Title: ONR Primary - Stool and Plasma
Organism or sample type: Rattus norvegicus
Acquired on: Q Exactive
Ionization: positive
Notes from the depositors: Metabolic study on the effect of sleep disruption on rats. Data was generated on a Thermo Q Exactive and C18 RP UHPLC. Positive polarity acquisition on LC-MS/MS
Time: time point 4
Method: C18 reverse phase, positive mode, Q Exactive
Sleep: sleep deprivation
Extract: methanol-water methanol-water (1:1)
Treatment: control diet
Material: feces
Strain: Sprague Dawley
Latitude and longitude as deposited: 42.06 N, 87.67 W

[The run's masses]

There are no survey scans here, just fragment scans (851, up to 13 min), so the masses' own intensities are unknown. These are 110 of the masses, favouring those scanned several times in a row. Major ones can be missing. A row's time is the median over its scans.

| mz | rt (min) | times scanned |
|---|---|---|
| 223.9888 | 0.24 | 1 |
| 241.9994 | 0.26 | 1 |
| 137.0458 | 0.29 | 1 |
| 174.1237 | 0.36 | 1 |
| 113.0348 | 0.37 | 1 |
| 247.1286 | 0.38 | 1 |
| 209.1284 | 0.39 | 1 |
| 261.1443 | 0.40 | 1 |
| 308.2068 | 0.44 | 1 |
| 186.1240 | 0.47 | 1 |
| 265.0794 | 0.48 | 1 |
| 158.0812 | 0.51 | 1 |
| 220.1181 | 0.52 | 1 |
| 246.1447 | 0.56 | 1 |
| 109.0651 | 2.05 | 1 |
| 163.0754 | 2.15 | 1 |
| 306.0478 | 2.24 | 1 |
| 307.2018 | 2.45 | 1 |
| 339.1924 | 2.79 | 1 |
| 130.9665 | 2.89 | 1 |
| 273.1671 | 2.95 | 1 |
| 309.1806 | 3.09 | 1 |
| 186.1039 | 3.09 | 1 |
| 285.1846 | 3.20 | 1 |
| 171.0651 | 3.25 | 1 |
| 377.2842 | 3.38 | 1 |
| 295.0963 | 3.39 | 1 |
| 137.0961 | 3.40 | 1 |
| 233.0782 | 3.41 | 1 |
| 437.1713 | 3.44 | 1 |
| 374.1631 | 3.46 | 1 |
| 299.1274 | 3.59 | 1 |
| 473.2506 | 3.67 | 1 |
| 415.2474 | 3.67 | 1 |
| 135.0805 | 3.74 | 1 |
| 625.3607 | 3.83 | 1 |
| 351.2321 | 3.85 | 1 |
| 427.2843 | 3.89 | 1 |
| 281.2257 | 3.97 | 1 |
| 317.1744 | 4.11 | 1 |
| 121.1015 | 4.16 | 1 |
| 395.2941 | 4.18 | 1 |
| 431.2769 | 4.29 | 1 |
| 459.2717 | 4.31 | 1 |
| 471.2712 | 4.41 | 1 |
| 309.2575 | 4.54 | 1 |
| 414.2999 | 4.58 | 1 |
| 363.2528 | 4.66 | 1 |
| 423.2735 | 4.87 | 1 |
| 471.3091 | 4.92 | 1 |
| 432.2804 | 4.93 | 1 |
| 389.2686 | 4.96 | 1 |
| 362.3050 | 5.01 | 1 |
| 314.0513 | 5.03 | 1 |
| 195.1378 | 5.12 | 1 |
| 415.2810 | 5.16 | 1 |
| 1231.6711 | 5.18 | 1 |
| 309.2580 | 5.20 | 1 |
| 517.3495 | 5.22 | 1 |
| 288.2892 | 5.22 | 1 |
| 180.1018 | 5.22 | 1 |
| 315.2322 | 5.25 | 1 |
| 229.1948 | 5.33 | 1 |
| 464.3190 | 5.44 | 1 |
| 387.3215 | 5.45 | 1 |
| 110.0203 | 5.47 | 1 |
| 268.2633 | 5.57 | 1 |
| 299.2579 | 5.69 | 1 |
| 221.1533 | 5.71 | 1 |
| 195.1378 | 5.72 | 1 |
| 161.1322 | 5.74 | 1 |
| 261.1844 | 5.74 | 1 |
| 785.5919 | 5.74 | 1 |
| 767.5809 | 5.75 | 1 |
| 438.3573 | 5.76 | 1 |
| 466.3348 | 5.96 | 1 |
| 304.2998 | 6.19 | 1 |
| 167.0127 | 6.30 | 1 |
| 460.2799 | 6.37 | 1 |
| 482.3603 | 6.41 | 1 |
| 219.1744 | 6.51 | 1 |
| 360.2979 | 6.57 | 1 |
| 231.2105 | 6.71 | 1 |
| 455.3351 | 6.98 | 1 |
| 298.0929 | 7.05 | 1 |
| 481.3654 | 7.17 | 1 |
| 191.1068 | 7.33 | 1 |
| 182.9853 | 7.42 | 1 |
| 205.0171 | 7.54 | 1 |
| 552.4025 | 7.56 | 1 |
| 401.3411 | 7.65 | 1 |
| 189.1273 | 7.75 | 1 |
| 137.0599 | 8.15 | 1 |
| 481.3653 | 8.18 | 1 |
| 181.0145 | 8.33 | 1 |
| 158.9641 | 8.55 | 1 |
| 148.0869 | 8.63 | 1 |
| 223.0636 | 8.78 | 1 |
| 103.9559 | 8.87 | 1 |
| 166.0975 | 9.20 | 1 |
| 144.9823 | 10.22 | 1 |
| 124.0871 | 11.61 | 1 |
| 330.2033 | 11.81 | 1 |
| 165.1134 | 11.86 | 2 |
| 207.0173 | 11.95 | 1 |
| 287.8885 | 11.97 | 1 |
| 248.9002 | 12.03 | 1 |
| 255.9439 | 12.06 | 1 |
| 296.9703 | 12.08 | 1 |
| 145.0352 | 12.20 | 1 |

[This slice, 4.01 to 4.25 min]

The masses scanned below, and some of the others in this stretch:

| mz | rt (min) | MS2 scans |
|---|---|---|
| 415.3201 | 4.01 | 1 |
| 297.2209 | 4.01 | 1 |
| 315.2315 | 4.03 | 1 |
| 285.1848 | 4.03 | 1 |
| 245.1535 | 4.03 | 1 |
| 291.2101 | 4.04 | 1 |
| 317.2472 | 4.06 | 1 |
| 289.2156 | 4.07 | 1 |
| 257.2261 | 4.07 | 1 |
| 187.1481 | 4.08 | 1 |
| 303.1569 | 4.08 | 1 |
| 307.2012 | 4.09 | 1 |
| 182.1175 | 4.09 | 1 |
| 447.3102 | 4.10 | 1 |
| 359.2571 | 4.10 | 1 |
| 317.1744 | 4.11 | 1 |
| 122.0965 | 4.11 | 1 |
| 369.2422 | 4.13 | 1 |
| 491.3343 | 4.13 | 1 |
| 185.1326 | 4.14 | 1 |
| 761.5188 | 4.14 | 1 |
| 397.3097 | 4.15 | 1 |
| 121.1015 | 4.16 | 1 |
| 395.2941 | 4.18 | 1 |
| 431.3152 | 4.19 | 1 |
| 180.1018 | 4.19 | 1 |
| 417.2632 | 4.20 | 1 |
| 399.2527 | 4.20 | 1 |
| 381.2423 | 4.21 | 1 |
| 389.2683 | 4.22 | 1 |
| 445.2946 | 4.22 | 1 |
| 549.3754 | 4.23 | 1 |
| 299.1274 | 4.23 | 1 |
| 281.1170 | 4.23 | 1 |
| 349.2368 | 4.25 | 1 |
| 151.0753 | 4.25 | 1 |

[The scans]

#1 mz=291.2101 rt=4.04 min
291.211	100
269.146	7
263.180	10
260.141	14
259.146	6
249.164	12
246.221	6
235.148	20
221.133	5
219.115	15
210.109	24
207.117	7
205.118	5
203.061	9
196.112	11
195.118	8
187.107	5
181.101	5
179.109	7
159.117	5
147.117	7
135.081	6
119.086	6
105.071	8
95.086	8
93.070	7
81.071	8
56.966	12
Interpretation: Best ion formula, uncertain: C22H27+. This ion alone may not settle the call.

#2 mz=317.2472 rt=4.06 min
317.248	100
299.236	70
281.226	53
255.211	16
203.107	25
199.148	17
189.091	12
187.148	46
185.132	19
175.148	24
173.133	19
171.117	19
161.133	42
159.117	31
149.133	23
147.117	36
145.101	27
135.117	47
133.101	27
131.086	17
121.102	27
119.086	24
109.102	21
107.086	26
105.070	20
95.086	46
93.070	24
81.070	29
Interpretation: Ion formula C21H33O2+; adduct and structure open. (p = 1.00). Class: Steroids and steroid derivatives.
Annotated peaks: m/z 81.070 C6H9+; m/z 93.070 C7H9+; m/z 95.086 C7H11+; m/z 105.070 C8H9+; m/z 107.086 C8H11+; m/z 109.102 C8H13+; m/z 119.086 C9H11+; m/z 121.102 C9H13+; m/z 131.086 C10H11+; m/z 133.101 C10H13+; m/z 135.117 C10H15+; m/z 145.101 C11H13+; m/z 147.117 C11H15+; m/z 149.133 C11H17+; m/z 159.117 C12H15+; m/z 161.133 C12H17+; m/z 171.117 C13H15+; m/z 173.133 C13H17+; m/z 175.148 C13H19+; m/z 185.132 C14H17+; m/z 187.148 C14H19+; m/z 189.091 C12H13O2+; m/z 199.148 C15H19+; m/z 203.107 C13H15O2+; m/z 255.211 C19H27+; m/z 281.226 C21H29+; m/z 317.248 C21H33O2+ precursor
Chance of each structure: 5beta-pregnan-3,20-dione, CC(=O)C1CCC2C3CCC4CC(=O)CCC4(C)C3CCC12C as [M+H]+ 26%; pregn-20-yne-3,17-diol, (3alpha,5beta,17alpha)-, C#CC1(O)CCC2C3CCC4CC(O)CCC4(C)C3CCC21C as [M+H]+ 7%; CC(=O)C1CCC2C3CC(O)C4CC(O)CCC4(C)C3CCC12C as [M+H-H2O]+ 5%; CC12CCC(O)CC1CCC1C2CCC23CCC(=O)C2CCC13 as [M+H]+ 3%; not listed 59%

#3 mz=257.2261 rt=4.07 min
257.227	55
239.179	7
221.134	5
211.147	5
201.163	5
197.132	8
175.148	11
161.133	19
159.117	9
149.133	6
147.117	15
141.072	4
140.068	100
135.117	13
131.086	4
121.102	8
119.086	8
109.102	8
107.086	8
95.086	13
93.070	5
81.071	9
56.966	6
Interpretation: Ion formula C19H29+; adduct and structure open.

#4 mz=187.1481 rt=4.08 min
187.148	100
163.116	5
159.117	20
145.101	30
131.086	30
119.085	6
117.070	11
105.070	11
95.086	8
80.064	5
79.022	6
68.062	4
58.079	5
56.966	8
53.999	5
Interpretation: Ion formula C14H19+; adduct and structure open. (p = 1.00).
Annotated peaks: m/z 95.086 C7H11+; m/z 105.070 C8H9+; m/z 117.070 C9H9+; m/z 119.085 C9H11+; m/z 131.086 C10H11+; m/z 145.101 C11H13+; m/z 159.117 C12H15+; m/z 187.148 C14H19+ precursor

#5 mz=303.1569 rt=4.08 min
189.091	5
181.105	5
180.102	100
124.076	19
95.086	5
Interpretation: Fragments with one fitting formula: 124.076 C7H10NO+.

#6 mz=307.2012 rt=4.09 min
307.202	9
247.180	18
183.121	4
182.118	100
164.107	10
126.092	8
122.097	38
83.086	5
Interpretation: Best ion formula, uncertain: C17H27N2O3+. (p = 0.51).
Annotated peaks: m/z 83.086 C6H11+; m/z 122.097 C8H12N+; m/z 126.092 C7H12NO+; m/z 164.107 C10H14NO+; m/z 182.118 C10H16NO2+; m/z 247.180 C15H23N2O+; m/z 307.202 C17H27N2O3+ precursor

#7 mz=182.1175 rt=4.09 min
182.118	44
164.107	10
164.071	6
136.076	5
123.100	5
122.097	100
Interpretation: Ion formula C10H16NO2+; adduct and structure open. (p = 1.00).
Annotated peaks: m/z 122.097 C8H12N+; m/z 136.076 C8H10NO+; m/z 164.107 C10H14NO+; m/z 182.118 C10H16NO2+ precursor

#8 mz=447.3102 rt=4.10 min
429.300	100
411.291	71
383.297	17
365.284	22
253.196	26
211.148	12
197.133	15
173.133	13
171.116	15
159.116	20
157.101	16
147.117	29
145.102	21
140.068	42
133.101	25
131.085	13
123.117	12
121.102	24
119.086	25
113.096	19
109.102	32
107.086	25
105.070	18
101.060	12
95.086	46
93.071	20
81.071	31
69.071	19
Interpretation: Ion formula C27H43O5+; adduct and structure open. (p = 1.00). Class: Steroids and steroid derivatives.
Annotated peaks: m/z 69.071 C5H9+; m/z 81.071 C6H9+; m/z 93.071 C7H9+; m/z 95.086 C7H11+; m/z 101.060 C5H9O2+; m/z 105.070 C8H9+; m/z 107.086 C8H11+; m/z 109.102 C8H13+; m/z 113.096 C7H13O+; m/z 119.086 C9H11+; m/z 121.102 C9H13+; m/z 123.117 C9H15+; m/z 131.085 C10H11+; m/z 133.101 C10H13+; m/z 145.102 C11H13+; m/z 147.117 C11H15+; m/z 157.101 C12H13+; m/z 159.116 C12H15+; m/z 171.116 C13H15+; m/z 173.133 C13H17+; m/z 197.133 C15H17+; m/z 211.148 C16H19+; m/z 253.196 C19H25+; m/z 365.284 C26H37O+; m/z 411.291 C27H39O3+; m/z 429.300 C27H41O4+

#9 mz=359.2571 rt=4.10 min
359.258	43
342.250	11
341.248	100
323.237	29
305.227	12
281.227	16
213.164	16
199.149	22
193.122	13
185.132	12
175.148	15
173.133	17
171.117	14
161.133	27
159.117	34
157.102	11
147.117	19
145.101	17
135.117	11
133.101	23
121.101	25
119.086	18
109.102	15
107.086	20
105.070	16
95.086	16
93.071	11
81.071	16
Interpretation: Ion formula C23H35O3+; adduct and structure open. (p = 1.00). Class: Steroids and steroid derivatives.
Annotated peaks: m/z 81.071 C6H9+; m/z 93.071 C7H9+; m/z 95.086 C7H11+; m/z 105.070 C8H9+; m/z 107.086 C8H11+; m/z 109.102 C8H13+; m/z 119.086 C9H11+; m/z 121.101 C9H13+; m/z 133.101 C10H13+; m/z 135.117 C10H15+; m/z 145.101 C11H13+; m/z 147.117 C11H15+; m/z 157.102 C12H13+; m/z 159.117 C12H15+; m/z 161.133 C12H17+; m/z 171.117 C13H15+; m/z 173.133 C13H17+; m/z 175.148 C13H19+; m/z 185.132 C14H17+; m/z 193.122 C12H17O2+; m/z 199.149 C15H19+; m/z 213.164 C16H21+; m/z 281.227 C21H29+; m/z 305.227 C23H29+; m/z 323.237 C23H31O+; m/z 341.248 C23H33O2+; m/z 359.258 C23H35O3+ precursor

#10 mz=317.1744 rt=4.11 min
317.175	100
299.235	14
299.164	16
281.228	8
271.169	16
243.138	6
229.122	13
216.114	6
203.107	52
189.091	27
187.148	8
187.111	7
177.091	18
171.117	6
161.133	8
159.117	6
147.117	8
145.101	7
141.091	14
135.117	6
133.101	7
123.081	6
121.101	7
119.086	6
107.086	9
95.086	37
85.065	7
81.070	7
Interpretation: Ion formula C19H25O4+; adduct and structure open. (p = 0.92).
Annotated peaks: m/z 81.070 C6H9+; m/z 85.065 C5H9O+; m/z 95.086 C7H11+; m/z 107.086 C8H11+; m/z 119.086 C9H11+; m/z 121.101 C9H13+; m/z 123.081 C8H11O+; m/z 133.101 C10H13+; m/z 135.117 C10H15+; m/z 141.091 C8H13O2+; m/z 145.101 C11H13+; m/z 147.117 C11H15+; m/z 159.117 C12H15+; m/z 161.133 C12H17+; m/z 171.117 C13H15+; m/z 177.091 C11H13O2+; m/z 187.111 C13H15O+; m/z 187.148 C14H19+; m/z 189.091 C12H13O2+; m/z 203.107 C13H15O2+; m/z 216.114 C14H16O2+•; m/z 229.122 C15H17O2+; m/z 243.138 C16H19O2+; m/z 271.169 C18H23O2+; m/z 299.164 C19H23O3+; m/z 317.175 C19H25O4+ precursor

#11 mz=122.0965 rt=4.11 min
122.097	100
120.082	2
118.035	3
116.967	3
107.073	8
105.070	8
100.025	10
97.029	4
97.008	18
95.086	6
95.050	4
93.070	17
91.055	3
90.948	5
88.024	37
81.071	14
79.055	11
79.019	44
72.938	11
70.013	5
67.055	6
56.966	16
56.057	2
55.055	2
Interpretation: Ion formula C8H12N+; adduct and structure open.

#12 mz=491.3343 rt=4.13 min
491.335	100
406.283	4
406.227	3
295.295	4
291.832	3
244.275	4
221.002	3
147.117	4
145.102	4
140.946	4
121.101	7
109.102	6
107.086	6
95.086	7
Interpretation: Best ion formula, uncertain: C27H48NaO6+. (p = 0.58).
Annotated peaks: m/z 95.086 C7H11+; m/z 107.086 C8H11+; m/z 109.102 C8H13+; m/z 121.101 C9H13+; m/z 145.102 C11H13+; m/z 147.117 C11H15+; m/z 491.335 C27H48NaO6+ precursor

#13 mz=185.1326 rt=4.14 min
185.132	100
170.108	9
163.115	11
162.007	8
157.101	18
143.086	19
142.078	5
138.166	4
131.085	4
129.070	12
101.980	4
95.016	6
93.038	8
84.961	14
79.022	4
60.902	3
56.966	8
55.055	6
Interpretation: Ion formula C14H17+; adduct and structure open.

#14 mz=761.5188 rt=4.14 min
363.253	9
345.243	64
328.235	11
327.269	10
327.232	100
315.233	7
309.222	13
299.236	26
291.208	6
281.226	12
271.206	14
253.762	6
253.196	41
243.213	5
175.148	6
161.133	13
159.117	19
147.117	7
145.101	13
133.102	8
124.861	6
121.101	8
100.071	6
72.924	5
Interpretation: Best ion formula, uncertain: C44H73O10+. (p = 0.78).
Annotated peaks: m/z 121.101 C9H13+; m/z 133.102 C10H13+; m/z 145.101 C11H13+; m/z 147.117 C11H15+; m/z 159.117 C12H15+; m/z 161.133 C12H17+; m/z 175.148 C13H19+; m/z 253.196 C19H25+; m/z 271.206 C19H27O+; m/z 309.222 C22H29O+; m/z 315.233 C21H31O2+; m/z 327.232 C22H31O2+; m/z 327.269 C23H35O+; m/z 345.243 C22H33O3+; m/z 363.253 C22H35O4+

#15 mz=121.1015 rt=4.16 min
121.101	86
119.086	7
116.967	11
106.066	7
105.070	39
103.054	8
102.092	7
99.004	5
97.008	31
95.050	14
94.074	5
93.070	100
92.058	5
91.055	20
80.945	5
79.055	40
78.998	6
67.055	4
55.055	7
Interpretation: Ion formula C9H13+; adduct and structure open. (p = 1.00).
Annotated peaks: m/z 55.055 C4H7+; m/z 67.055 C5H7+; m/z 79.055 C6H7+; m/z 91.055 C7H7+; m/z 93.070 C7H9+; m/z 105.070 C8H9+; m/z 121.101 C9H13+ precursor

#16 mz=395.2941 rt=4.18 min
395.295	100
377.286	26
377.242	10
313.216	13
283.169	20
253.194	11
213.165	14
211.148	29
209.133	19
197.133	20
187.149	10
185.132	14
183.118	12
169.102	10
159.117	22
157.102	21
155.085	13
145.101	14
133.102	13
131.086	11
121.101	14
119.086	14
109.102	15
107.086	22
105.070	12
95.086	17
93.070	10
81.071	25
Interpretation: Ion formula C27H39O2+; adduct and structure open. (p = 1.00). Class: Steroids and steroid derivatives.
Annotated peaks: m/z 81.071 C6H9+; m/z 93.070 C7H9+; m/z 95.086 C7H11+; m/z 105.070 C8H9+; m/z 107.086 C8H11+; m/z 109.102 C8H13+; m/z 119.086 C9H11+; m/z 121.101 C9H13+; m/z 131.086 C10H11+; m/z 133.102 C10H13+; m/z 145.101 C11H13+; m/z 155.085 C12H11+; m/z 157.102 C12H13+; m/z 159.117 C12H15+; m/z 169.102 C13H13+; m/z 185.132 C14H17+; m/z 187.149 C14H19+; m/z 197.133 C15H17+; m/z 209.133 C16H17+; m/z 211.148 C16H19+; m/z 213.165 C16H21+; m/z 283.169 C19H23O2+; m/z 313.216 C21H29O2+; m/z 395.295 C27H39O2+ precursor
Chance of each structure for C27H40O3 [M+H-H2O]+: Calcipotriol, C=C1C(=CC=C2CCCC3(C)C2CCC3C(C)C=CC(O)C2CC2)CC(O)CC1O 12%; not listed 88%

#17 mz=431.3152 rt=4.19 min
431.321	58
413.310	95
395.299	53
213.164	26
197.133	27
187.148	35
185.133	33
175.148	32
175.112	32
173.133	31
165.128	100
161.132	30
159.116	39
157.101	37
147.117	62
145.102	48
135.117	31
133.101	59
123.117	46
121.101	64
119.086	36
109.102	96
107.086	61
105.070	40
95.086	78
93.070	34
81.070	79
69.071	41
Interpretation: Ion formula C27H43O4+; adduct and structure open. (p = 1.00).
Annotated peaks: m/z 69.071 C5H9+; m/z 81.070 C6H9+; m/z 93.070 C7H9+; m/z 95.086 C7H11+; m/z 105.070 C8H9+; m/z 107.086 C8H11+; m/z 109.102 C8H13+; m/z 119.086 C9H11+; m/z 121.101 C9H13+; m/z 123.117 C9H15+; m/z 133.101 C10H13+; m/z 135.117 C10H15+; m/z 145.102 C11H13+; m/z 147.117 C11H15+; m/z 157.101 C12H13+; m/z 159.116 C12H15+; m/z 161.132 C12H17+; m/z 165.128 C11H17O+; m/z 173.133 C13H17+; m/z 175.112 C12H15O+; m/z 175.148 C13H19+; m/z 185.133 C14H17+; m/z 187.148 C14H19+; m/z 197.133 C15H17+; m/z 213.164 C16H21+; m/z 431.321 C27H43O4+ precursor

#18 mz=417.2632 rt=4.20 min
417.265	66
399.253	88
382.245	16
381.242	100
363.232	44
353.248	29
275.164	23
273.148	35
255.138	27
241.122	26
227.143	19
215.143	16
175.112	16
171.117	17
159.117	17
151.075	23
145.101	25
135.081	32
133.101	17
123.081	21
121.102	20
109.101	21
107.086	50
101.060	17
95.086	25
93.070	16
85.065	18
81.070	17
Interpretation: Ion formula C25H37O5+; adduct and structure open. (p = 1.00).
Annotated peaks: m/z 81.070 C6H9+; m/z 85.065 C5H9O+; m/z 93.070 C7H9+; m/z 95.086 C7H11+; m/z 101.060 C5H9O2+; m/z 107.086 C8H11+; m/z 109.101 C8H13+; m/z 121.102 C9H13+; m/z 123.081 C8H11O+; m/z 133.101 C10H13+; m/z 135.081 C9H11O+; m/z 145.101 C11H13+; m/z 151.075 C9H11O2+; m/z 159.117 C12H15+; m/z 171.117 C13H15+; m/z 175.112 C12H15O+; m/z 215.143 C15H19O+; m/z 227.143 C16H19O+; m/z 241.122 C16H17O2+; m/z 255.138 C17H19O2+; m/z 273.148 C17H21O3+; m/z 353.248 C24H33O2+; m/z 363.232 C25H31O2+; m/z 381.242 C25H33O3+; m/z 399.253 C25H35O4+; m/z 417.265 C25H37O5+ precursor

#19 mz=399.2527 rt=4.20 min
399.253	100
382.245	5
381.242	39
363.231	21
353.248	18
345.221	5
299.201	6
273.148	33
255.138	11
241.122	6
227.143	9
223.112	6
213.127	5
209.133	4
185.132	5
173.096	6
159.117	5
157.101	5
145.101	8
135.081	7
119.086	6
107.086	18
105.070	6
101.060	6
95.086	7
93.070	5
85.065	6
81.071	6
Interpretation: Ion formula C25H35O4+; adduct and structure open. (p = 1.00). Class: Prenol lipids.
Annotated peaks: m/z 81.071 C6H9+; m/z 85.065 C5H9O+; m/z 93.070 C7H9+; m/z 95.086 C7H11+; m/z 101.060 C5H9O2+; m/z 105.070 C8H9+; m/z 107.086 C8H11+; m/z 119.086 C9H11+; m/z 135.081 C9H11O+; m/z 145.101 C11H13+; m/z 157.101 C12H13+; m/z 159.117 C12H15+; m/z 173.096 C12H13O+; m/z 185.132 C14H17+; m/z 209.133 C16H17+; m/z 213.127 C15H17O+; m/z 223.112 C16H15O+; m/z 227.143 C16H19O+; m/z 241.122 C16H17O2+; m/z 255.138 C17H19O2+; m/z 273.148 C17H21O3+; m/z 299.201 C20H27O2+; m/z 345.221 C25H29O+; m/z 353.248 C24H33O2+; m/z 363.231 C25H31O2+; m/z 381.242 C25H33O3+; m/z 399.253 C25H35O4+ precursor

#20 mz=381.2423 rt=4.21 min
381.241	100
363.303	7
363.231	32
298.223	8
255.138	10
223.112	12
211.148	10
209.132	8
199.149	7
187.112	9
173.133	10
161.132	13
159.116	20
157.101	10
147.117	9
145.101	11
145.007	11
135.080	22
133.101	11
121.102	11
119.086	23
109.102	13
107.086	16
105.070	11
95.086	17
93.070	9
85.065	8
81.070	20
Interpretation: Ion formula C25H33O3+; adduct and structure open. (p = 0.95).
Annotated peaks: m/z 81.070 C6H9+; m/z 85.065 C5H9O+; m/z 93.070 C7H9+; m/z 95.086 C7H11+; m/z 105.070 C8H9+; m/z 107.086 C8H11+; m/z 109.102 C8H13+; m/z 119.086 C9H11+; m/z 121.102 C9H13+; m/z 133.101 C10H13+; m/z 135.080 C9H11O+; m/z 145.101 C11H13+; m/z 147.117 C11H15+; m/z 157.101 C12H13+; m/z 159.116 C12H15+; m/z 161.132 C12H17+; m/z 173.133 C13H17+; m/z 187.112 C13H15O+; m/z 199.149 C15H19+; m/z 209.132 C16H17+; m/z 211.148 C16H19+; m/z 223.112 C16H15O+; m/z 255.138 C17H19O2+; m/z 381.241 C25H33O3+ precursor

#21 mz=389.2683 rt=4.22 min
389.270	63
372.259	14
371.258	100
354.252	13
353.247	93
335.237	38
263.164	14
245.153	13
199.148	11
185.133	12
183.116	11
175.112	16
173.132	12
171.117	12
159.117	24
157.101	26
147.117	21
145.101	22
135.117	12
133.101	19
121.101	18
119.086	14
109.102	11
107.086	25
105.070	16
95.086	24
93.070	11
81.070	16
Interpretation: Ion formula C24H37O4+; adduct and structure open. (p = 1.00). Class: Steroids and steroid derivatives.
Annotated peaks: m/z 81.070 C6H9+; m/z 93.070 C7H9+; m/z 95.086 C7H11+; m/z 105.070 C8H9+; m/z 107.086 C8H11+; m/z 109.102 C8H13+; m/z 119.086 C9H11+; m/z 121.101 C9H13+; m/z 133.101 C10H13+; m/z 135.117 C10H15+; m/z 145.101 C11H13+; m/z 147.117 C11H15+; m/z 157.101 C12H13+; m/z 159.117 C12H15+; m/z 171.117 C13H15+; m/z 175.112 C12H15O+; m/z 183.116 C14H15+; m/z 185.133 C14H17+; m/z 199.148 C15H19+; m/z 335.237 C24H31O+; m/z 353.247 C24H33O2+; m/z 371.258 C24H35O3+; m/z 389.270 C24H37O4+ precursor

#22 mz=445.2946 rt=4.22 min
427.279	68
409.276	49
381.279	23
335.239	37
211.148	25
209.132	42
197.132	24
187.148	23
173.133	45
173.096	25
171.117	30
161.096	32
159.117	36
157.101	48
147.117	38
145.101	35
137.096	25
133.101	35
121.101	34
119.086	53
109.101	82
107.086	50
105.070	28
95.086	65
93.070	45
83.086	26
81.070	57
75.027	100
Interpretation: Ion formula C27H41O5+; adduct and structure open. (p = 1.00).
Annotated peaks: m/z 81.070 C6H9+; m/z 83.086 C6H11+; m/z 93.070 C7H9+; m/z 95.086 C7H11+; m/z 105.070 C8H9+; m/z 107.086 C8H11+; m/z 109.101 C8H13+; m/z 119.086 C9H11+; m/z 121.101 C9H13+; m/z 133.101 C10H13+; m/z 137.096 C9H13O+; m/z 145.101 C11H13+; m/z 147.117 C11H15+; m/z 157.101 C12H13+; m/z 159.117 C12H15+; m/z 161.096 C11H13O+; m/z 171.117 C13H15+; m/z 173.096 C12H13O+; m/z 173.133 C13H17+; m/z 187.148 C14H19+; m/z 197.132 C15H17+; m/z 209.132 C16H17+; m/z 211.148 C16H19+; m/z 335.239 C24H31O+; m/z 381.279 C26H37O2+; m/z 409.276 C27H37O3+

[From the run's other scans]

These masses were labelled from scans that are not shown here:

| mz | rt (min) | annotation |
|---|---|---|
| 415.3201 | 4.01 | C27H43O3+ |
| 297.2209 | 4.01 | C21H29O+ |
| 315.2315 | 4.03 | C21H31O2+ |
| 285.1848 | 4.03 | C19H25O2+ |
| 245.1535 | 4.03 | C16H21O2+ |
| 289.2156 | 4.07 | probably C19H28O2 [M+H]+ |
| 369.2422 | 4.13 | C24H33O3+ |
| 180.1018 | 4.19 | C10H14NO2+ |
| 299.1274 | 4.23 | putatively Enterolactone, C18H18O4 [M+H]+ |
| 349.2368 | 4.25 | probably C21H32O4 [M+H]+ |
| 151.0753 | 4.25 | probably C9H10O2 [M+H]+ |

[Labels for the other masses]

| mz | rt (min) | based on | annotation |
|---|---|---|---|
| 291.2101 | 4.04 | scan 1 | tentatively C22H27+ |
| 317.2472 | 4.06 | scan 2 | C21H33O2+ |
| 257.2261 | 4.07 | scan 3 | probably C19H29+ |
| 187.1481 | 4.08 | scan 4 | C14H19+ |
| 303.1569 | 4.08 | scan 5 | unlabelled |
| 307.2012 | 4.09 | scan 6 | tentatively C17H27N2O3+ |
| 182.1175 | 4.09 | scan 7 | C10H16NO2+ |
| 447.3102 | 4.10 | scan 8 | C27H43O5+ |
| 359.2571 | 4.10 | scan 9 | C23H35O3+ |
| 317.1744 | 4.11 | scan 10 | C19H25O4+ |
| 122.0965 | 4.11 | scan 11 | probably C8H12N+ |
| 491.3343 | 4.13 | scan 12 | tentatively C27H48NaO6+ |
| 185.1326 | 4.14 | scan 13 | probably C14H17+ |
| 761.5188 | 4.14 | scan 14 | tentatively C44H73O10+ |
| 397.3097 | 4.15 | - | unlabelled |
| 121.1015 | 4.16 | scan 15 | C9H13+ |
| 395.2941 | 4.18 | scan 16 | C27H39O2+ |
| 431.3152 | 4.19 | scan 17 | C27H43O4+ |
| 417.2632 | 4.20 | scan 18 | C25H37O5+ |
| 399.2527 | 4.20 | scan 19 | C25H35O4+ |
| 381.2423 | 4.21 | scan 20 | C25H33O3+ |
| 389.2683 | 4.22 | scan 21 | C24H37O4+ |
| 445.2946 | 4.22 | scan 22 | C27H41O5+ |
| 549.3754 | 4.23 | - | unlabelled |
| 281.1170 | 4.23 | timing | probably [M+H-H2O]+ of the molecule that gives 299.1274 (putatively Enterolactone) |

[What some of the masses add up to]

- At 4.23 min, 2 masses probably come from one molecule, putatively Enterolactone (C18H18O4): 299.1274 [M+H]+ and 281.1170 [M+H-H2O]+.